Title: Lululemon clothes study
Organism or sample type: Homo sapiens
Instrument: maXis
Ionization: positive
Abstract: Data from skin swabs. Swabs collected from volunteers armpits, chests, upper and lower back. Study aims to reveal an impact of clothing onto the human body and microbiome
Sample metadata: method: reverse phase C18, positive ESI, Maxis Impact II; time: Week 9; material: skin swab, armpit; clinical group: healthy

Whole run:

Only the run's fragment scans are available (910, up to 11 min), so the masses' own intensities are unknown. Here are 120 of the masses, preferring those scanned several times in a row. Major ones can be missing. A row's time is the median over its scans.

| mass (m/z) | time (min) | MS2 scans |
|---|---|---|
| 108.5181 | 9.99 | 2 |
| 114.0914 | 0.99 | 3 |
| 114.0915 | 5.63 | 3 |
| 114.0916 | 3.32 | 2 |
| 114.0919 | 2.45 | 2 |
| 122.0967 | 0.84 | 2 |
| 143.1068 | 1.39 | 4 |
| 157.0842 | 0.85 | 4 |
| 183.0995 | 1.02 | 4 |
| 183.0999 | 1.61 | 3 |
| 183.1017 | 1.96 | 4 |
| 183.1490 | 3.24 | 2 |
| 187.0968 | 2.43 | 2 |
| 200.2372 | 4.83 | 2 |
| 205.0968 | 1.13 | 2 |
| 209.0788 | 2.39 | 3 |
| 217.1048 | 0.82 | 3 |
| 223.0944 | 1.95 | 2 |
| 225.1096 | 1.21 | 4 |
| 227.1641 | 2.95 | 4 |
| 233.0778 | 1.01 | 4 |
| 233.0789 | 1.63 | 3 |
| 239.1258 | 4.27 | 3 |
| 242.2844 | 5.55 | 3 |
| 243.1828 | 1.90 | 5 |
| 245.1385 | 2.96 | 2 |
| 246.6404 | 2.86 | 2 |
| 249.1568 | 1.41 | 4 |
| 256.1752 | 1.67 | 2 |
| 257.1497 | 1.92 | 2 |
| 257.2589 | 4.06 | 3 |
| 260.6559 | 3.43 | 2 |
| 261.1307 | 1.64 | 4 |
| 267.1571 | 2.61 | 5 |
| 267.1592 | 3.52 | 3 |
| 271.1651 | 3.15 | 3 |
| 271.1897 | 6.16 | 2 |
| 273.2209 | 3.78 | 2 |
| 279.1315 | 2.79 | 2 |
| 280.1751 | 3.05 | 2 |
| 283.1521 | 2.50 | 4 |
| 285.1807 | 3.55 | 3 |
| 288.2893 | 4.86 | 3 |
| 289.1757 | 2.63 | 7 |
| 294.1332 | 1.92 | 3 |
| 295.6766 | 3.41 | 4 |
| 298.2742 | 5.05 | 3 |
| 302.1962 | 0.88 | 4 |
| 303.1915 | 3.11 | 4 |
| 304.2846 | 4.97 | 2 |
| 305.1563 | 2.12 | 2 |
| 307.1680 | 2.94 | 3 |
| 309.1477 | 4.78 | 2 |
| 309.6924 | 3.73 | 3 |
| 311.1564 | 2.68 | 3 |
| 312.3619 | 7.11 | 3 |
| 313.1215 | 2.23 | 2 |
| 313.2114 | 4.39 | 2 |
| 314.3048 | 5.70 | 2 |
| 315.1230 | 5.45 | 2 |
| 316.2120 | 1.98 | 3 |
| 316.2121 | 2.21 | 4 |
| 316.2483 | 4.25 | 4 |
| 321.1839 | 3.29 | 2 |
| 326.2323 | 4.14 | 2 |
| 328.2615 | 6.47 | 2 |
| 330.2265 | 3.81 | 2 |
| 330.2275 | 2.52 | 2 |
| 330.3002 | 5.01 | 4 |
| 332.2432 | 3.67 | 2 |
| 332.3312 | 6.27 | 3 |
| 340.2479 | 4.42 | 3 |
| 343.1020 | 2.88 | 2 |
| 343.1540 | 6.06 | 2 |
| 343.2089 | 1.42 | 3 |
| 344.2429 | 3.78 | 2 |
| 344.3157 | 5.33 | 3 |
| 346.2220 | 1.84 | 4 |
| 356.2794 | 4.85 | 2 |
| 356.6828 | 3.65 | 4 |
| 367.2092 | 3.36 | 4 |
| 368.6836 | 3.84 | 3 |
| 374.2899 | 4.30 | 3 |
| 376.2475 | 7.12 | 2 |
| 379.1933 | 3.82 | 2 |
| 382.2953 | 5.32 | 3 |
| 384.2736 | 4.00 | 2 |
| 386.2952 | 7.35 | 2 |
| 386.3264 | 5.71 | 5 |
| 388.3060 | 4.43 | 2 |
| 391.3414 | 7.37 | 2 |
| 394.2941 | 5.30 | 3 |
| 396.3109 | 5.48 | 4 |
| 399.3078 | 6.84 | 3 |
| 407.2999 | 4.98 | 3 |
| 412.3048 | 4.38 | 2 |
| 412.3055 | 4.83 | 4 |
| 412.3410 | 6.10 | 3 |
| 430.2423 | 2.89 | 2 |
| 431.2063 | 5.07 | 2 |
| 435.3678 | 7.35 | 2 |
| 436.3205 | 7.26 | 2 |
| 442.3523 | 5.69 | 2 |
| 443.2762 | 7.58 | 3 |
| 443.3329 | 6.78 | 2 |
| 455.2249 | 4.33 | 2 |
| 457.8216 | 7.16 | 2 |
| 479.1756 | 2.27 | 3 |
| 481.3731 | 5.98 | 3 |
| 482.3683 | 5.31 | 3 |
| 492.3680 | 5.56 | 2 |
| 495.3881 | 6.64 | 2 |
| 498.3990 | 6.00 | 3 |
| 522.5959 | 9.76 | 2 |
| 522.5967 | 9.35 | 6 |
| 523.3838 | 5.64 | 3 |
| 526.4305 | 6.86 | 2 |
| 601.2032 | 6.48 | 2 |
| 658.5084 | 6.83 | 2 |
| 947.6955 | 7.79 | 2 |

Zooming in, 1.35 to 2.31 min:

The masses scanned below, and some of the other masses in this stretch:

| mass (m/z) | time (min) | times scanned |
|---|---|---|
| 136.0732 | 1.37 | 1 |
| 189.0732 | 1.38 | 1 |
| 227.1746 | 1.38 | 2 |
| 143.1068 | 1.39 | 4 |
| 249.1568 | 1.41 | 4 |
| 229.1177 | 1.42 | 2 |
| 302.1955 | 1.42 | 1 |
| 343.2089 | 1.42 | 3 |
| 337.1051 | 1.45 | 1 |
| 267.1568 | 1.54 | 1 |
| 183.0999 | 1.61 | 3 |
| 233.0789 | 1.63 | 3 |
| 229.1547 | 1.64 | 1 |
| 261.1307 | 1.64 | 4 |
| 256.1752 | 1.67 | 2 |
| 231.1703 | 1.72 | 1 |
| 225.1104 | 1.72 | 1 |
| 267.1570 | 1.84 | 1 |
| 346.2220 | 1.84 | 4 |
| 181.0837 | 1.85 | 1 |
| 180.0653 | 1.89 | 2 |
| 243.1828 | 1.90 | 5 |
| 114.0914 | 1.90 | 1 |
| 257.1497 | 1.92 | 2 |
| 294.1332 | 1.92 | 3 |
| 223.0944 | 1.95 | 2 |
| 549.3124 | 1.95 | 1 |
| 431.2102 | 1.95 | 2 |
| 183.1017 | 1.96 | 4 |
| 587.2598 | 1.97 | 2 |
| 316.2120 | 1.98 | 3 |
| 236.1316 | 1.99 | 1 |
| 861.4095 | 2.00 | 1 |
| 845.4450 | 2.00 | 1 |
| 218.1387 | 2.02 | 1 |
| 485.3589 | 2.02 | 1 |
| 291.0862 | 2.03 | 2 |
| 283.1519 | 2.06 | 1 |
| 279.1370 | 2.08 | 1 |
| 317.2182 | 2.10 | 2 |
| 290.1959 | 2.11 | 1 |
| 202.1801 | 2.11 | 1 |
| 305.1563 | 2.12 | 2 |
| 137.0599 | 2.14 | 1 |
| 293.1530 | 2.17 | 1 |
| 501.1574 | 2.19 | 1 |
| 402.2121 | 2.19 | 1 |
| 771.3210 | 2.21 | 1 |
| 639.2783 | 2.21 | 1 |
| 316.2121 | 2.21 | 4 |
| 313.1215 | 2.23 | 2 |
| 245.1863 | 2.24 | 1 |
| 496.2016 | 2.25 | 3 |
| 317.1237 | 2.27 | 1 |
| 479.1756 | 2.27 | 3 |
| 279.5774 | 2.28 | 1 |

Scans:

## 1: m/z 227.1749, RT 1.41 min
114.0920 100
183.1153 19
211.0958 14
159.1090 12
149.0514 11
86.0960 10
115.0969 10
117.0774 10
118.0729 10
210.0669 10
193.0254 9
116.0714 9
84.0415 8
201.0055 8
Tentative composition C12H23N2O2+. Confidence 0.84.

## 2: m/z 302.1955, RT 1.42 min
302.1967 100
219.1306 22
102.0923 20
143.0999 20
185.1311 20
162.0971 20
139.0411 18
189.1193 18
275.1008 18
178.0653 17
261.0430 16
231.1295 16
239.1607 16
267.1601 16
Precursor loses H2O + NH3 to 267.1601. The ion is C15H28NO5+. A better scan would help confirm this.

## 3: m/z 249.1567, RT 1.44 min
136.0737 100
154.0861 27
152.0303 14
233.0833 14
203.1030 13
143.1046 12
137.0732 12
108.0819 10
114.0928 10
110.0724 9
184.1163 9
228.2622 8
The ion is C12H22N2NaO2+. A better scan would help confirm this. Confidence 0.98.

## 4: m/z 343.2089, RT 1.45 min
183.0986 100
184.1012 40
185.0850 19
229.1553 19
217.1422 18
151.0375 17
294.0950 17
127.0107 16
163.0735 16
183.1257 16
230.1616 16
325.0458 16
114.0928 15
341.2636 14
The ion is C16H32NaO6+. A better scan would help confirm this. Some main peaks are unassigned, so the spectrum may be mixed.

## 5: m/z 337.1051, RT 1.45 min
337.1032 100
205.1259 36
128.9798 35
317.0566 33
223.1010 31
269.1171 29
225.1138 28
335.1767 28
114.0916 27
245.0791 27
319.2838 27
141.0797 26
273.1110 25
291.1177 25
The ion is C18H18NaO5+. Another ion of the same compound would help confirm this.

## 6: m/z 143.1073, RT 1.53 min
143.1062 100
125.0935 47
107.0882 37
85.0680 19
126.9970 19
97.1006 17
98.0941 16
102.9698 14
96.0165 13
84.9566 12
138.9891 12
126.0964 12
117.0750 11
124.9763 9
Tentative composition C8H15O2+. A better scan would help confirm this.

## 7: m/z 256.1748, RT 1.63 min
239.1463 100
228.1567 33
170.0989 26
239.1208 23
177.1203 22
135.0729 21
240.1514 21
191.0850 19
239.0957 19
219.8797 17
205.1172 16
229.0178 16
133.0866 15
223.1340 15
Candidate ion formulas, none certain: C14H26NOS+, score 0.30.

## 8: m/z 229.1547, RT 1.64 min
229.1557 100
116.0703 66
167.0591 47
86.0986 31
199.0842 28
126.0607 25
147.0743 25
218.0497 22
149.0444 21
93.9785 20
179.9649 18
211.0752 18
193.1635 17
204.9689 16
Tentative composition C11H21N2O3+. A better scan would help confirm this. Some main peaks are unassigned, so the spectrum may be mixed.

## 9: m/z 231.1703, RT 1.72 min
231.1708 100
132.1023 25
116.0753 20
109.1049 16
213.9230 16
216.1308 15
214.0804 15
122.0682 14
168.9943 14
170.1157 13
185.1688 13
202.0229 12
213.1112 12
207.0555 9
Tentative composition C11H23N2O3+. A better scan would help confirm this.

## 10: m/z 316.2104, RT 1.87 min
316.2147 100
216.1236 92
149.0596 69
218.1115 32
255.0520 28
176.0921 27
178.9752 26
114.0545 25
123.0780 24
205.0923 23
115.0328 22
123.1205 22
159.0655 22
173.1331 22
Assigned ions: 216.1236 C10H18NO4+, 149.0596 C9H9O2+. Tentative composition C16H30NO5+.

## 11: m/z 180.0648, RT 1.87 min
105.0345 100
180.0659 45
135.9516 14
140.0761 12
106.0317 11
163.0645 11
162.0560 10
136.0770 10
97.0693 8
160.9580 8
C9H10NO3+; most likely C9H9NO3 as [M+H]+. No structure assigned. A better scan would help confirm this. Confidence 0.85.
Candidates for C9H9NO3 [M+H]+, with the chance of each:
0.39 Hippuric acid, O=C(O)CNC(=O)c1ccccc1
0.61 none of these

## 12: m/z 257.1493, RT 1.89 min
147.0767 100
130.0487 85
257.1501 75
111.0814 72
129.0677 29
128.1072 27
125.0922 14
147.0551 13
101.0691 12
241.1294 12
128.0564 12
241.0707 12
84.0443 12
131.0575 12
Precursor loses C5H7NO3 to 128.1072. Peaks explained: 147.0767 C5H11N2O3+, 130.0487 C5H8NO3+. C12H21N2O4+; most likely C12H20N2O4 as [M+H]+. No structure assigned. Confidence 0.88. Likely class: Carboxylic acids and derivatives.

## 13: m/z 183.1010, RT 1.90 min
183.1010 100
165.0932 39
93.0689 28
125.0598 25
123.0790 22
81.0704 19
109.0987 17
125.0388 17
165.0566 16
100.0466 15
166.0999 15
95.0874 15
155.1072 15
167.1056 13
Precursor loses CO to 155.1072, C2H4O2 to 123.0790. Assigned ions: 125.0598 C7H9O2+, 123.0790 C8H11O+, 93.0689 C7H9+. Tentative composition C10H15O3+. Confidence 0.82.
Candidates for C10H14O3 [M+H]+, with the chance of each:
0.04 2-(2-oxopropyl)-3-propan-2-yl-2H-furan-5-one, CC(=O)CC1OC(=O)C=C1C(C)C
0.04 5-(2-oxopropyl)-5-propan-2-ylfuran-2-one, CC(=O)CC1(C(C)C)C=CC(=O)O1
0.04 2-(2-formyl-3-methylcyclopentyl)propanedial, CC1CCC(C(C=O)C=O)C1C=O
0.88 none of these

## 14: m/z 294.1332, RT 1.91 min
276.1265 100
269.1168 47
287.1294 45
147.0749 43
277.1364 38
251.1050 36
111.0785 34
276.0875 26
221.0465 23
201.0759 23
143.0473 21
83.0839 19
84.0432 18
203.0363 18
Tentative composition C15H20NO5+. A better scan would help confirm this. Some main peaks are unassigned, so the spectrum may be mixed.

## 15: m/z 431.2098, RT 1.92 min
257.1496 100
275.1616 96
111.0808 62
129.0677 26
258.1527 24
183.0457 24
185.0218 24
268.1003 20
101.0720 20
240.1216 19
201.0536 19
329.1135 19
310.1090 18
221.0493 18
Fragments with one fitting formula: 101.0720 C4H9N2O+.

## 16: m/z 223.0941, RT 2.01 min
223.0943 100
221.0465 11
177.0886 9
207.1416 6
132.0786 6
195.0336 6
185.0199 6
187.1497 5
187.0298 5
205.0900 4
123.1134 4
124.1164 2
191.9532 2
Precursor loses CH2O2 to 177.0886. The ion is C10H16NaO4+. A better scan would help confirm this.

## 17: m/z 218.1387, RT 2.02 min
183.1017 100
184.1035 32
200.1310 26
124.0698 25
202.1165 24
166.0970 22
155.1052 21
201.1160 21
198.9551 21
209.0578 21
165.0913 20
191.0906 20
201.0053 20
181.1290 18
Precursor loses H2O + NH3 to 183.1017. Fragment formulas: 183.1017 C10H15O3+, 165.0913 C10H13O2+, 155.1052 C9H15O2+. The ion is C10H20NO4+.

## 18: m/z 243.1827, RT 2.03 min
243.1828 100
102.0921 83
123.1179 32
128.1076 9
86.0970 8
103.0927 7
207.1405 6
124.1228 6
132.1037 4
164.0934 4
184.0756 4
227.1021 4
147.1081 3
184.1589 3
Fragments with one fitting formula: 123.1179 C9H15+, 86.0970 C5H12N+.

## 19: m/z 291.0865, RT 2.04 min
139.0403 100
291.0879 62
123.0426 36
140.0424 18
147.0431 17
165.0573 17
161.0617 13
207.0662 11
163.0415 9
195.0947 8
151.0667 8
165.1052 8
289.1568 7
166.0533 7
Peaks explained: 147.0431 C9H7O2+, 139.0403 C7H7O3+, 123.0426 C7H7O2+. C15H15O6+; most likely C15H14O6 as [M+H]+. No structure assigned. Confidence 0.87. Likely class: Flavonoids.
Candidates for C15H14O6 [M+H]+, with the chance of each:
0.26 epicatechin, Oc1cc(O)c2c(c1)OC(c1ccc(O)c(O)c1)C(O)C2
0.12 2-(2,3-dihydroxyphenyl)-3,4-dihydro-2H-chromene-3,5,7-triol, Oc1cc(O)c2c(c1)OC(c1cccc(O)c1O)C(O)C2
0.62 none of these

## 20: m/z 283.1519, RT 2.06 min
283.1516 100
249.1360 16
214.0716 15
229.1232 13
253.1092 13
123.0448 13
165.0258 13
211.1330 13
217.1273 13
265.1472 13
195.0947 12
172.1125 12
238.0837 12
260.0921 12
Tentative composition C15H23O5+. A better scan would help confirm this.

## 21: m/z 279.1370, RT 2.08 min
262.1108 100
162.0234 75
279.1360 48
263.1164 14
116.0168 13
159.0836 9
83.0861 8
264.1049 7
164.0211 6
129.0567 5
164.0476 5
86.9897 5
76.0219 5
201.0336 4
Precursor loses NH3 to 262.1108. Fragments: 262.1108 C11H20NO4S+, 162.0234 C5H8NO3S+, 159.0836 C8H15OS+, 116.0168 C4H6NOS+, 86.9897 C3H3OS+, 83.0861 C6H11+. C11H23N2O4S+; most likely C11H22N2O4S as [M+H]+. No structure assigned. Confidence 0.73.

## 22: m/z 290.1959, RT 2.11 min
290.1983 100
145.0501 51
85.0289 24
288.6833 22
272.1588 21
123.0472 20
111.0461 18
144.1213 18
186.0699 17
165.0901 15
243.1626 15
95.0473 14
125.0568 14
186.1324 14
Fragments with one fitting formula: 85.0289 C4H5O2+.

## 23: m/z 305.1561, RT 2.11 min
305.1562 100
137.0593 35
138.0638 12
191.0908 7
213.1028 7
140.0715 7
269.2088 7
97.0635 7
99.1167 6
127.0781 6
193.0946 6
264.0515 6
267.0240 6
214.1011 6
The ion is C12H26NaO7+. Another ion of the same compound would help confirm this.

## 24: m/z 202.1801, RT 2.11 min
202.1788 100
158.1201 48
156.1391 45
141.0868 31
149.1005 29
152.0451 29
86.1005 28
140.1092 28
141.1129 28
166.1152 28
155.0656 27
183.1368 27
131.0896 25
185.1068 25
Precursor loses C2H6O to 156.1391. Tentative composition C11H24NO2+. A better scan would help confirm this. Some main peaks are unassigned, so the spectrum may be mixed.

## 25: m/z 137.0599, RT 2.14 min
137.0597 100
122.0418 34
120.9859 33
Tentative composition C8H9O2+. A better scan would help confirm this.

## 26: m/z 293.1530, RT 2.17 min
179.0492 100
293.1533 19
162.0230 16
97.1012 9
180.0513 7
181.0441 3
Fragments: 179.0492 C5H11N2O3S+, 162.0230 C5H8NO3S+, 97.1012 C7H13+. Likely S-(1-hydroxy-3-methylhexan-3-yl)-cysteinylglycine, CCCC(C)(CCO)SCC(N)C(=O)NCC(=O)O or a close isomer (C12H24N2O4S, [M+H]+). Confidence 0.73. Likely class: Carboxylic acids and derivatives.

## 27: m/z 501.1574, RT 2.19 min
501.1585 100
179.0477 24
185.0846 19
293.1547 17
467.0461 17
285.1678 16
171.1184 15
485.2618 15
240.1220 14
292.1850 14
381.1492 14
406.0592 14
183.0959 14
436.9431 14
Tentative composition C20H30NaO13+. Another ion of the same compound would help confirm this. Confidence 0.73.

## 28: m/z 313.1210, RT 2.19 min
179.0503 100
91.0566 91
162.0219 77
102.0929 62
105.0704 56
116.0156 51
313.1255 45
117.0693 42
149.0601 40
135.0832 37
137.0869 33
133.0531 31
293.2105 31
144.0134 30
C14H21N2O4S+; most likely C14H20N2O4S as [M+H]+. No structure assigned. Confidence 0.91. Likely class: Carboxylic acids and derivatives. A better scan would help confirm this.

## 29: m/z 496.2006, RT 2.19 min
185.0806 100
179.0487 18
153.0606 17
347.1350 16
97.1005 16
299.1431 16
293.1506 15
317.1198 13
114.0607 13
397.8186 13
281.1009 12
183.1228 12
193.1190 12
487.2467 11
[M+NH4]+ of C20H30O13; a weak lead is Kelampayoside A, COc1cc(OC2OC(COC3OCC(O)(CO)C3O)C(O)C(O)C2O)cc(OC)c1OC or something close to it. A better scan would help confirm this. Confidence 0.64.

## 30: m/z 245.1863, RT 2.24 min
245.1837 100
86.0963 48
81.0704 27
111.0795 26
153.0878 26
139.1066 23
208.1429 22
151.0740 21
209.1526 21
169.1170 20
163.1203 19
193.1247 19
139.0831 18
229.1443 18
The ion is C12H25N2O3+. A better scan would help confirm this.

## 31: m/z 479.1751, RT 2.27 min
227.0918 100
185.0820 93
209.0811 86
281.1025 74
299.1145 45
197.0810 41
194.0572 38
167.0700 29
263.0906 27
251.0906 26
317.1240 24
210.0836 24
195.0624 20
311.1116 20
Comes out with scan 29, and together they fit one molecule, C20H30O13, as [M+NH4]+ there and [M+H]+ here. Assigned ions: 227.0918 C11H15O5+, 185.0820 C9H13O4+. Formula C20H30O13, ion [M+H]+. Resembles Kelampayoside A (COc1cc(OC2OC(COC3OCC(O)(CO)C3O)C(O)C(O)C2O)cc(OC)c1OC) but not peak for peak; possibly an isomer. Ambiguous: 2-[(3,4,5-trihydroxyoxan-2-yl)oxymethyl]-6-(3,4,5-trimethoxyphenoxy)oxane-3,4,5-triol (COc1cc(OC2OC(COC3OCC(O)C(O)C3O)C(O)C(O)C2O)cc(OC)c1OC) fits too. Belongs to Organic oxygen compounds > Organooxygen compounds.

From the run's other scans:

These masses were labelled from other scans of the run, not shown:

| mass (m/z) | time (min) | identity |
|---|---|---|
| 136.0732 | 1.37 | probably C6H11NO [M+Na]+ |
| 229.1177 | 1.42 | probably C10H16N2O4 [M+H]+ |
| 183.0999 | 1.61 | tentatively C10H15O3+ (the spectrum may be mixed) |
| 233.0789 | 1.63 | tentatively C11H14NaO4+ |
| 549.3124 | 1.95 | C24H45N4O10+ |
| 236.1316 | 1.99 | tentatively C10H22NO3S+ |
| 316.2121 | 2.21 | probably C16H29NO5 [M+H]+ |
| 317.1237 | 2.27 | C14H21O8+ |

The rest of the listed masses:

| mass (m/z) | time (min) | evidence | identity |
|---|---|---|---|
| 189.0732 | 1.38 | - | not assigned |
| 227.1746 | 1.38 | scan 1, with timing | probably [2M+H]+ of the molecule that gives 136.0732 (C6H11NO) |
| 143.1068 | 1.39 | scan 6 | tentatively C8H15O2+ |
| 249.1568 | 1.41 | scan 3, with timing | probably [2M+Na]+ of the molecule that gives 136.0732 (C6H11NO) |
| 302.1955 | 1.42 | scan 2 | probably C15H28NO5+ |
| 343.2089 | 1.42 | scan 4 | probably C16H32NaO6+ (the spectrum may be mixed) |
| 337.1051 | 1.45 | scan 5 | probably C18H18NaO5+ |
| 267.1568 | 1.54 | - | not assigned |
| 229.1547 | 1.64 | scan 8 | tentatively C11H21N2O3+ (the spectrum may be mixed) |
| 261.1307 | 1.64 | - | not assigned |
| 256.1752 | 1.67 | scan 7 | not assigned |
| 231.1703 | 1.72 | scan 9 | tentatively C11H23N2O3+ |
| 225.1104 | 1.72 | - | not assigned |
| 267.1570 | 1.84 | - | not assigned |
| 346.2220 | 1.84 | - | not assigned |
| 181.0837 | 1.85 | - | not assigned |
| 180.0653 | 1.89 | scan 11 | probably C9H9NO3 [M+H]+ |
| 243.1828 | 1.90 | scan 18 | not assigned |
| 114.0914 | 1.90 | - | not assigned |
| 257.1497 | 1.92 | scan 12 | probably C12H20N2O4 [M+H]+ |
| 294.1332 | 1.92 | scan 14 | tentatively C15H20NO5+ (the spectrum may be mixed) |
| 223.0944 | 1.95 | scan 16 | probably C10H16NaO4+ |
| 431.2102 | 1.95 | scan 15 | not assigned |
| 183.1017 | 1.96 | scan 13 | tentatively C10H15O3+ |
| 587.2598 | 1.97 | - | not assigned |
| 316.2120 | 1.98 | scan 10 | tentatively C16H30NO5+ |
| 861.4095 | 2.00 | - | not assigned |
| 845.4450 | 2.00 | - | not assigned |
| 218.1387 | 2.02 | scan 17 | probably C10H20NO4+ |
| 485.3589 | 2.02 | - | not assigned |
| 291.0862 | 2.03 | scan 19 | probably C15H14O6 [M+H]+ |
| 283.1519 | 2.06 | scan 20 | tentatively C15H23O5+ |
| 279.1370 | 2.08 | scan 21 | probably C11H22N2O4S [M+H]+ |
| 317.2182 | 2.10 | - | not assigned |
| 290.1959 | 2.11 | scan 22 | not assigned |
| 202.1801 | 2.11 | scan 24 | tentatively C11H24NO2+ (the spectrum may be mixed) |
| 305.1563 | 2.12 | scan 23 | probably C12H26NaO7+ |
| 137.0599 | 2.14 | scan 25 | tentatively C8H9O2+ |
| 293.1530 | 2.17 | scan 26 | likely S-(1-hydroxy-3-methylhexan-3-yl)-cysteinylglycine or an isomer, C12H24N2O4S [M+H]+ |
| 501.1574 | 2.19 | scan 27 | tentatively C20H30NaO13+ |
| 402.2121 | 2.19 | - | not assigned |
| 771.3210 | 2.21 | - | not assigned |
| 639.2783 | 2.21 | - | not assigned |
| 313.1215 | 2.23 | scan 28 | probably C14H20N2O4S [M+H]+ |
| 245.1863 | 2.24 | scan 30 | probably C12H25N2O3+ |
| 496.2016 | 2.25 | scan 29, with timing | probably [M+NH4]+ of the molecule that gives 479.1756 (tentatively Kelampayoside A or an isomer) |
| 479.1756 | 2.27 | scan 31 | tentatively Kelampayoside A or an isomer, C20H30O13 [M+H]+ |
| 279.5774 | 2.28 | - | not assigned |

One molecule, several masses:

- At 1.37 min, 3 masses probably come from one molecule, C6H11NO: 136.0732 [M+Na]+, 227.1746 [2M+H]+ and 249.1568 [2M+Na]+.
- At 2.27 min, 2 masses probably come from one molecule, tentatively Kelampayoside A or an isomer (C20H30O13): 479.1756 [M+H]+ and 496.2016 [M+NH4]+.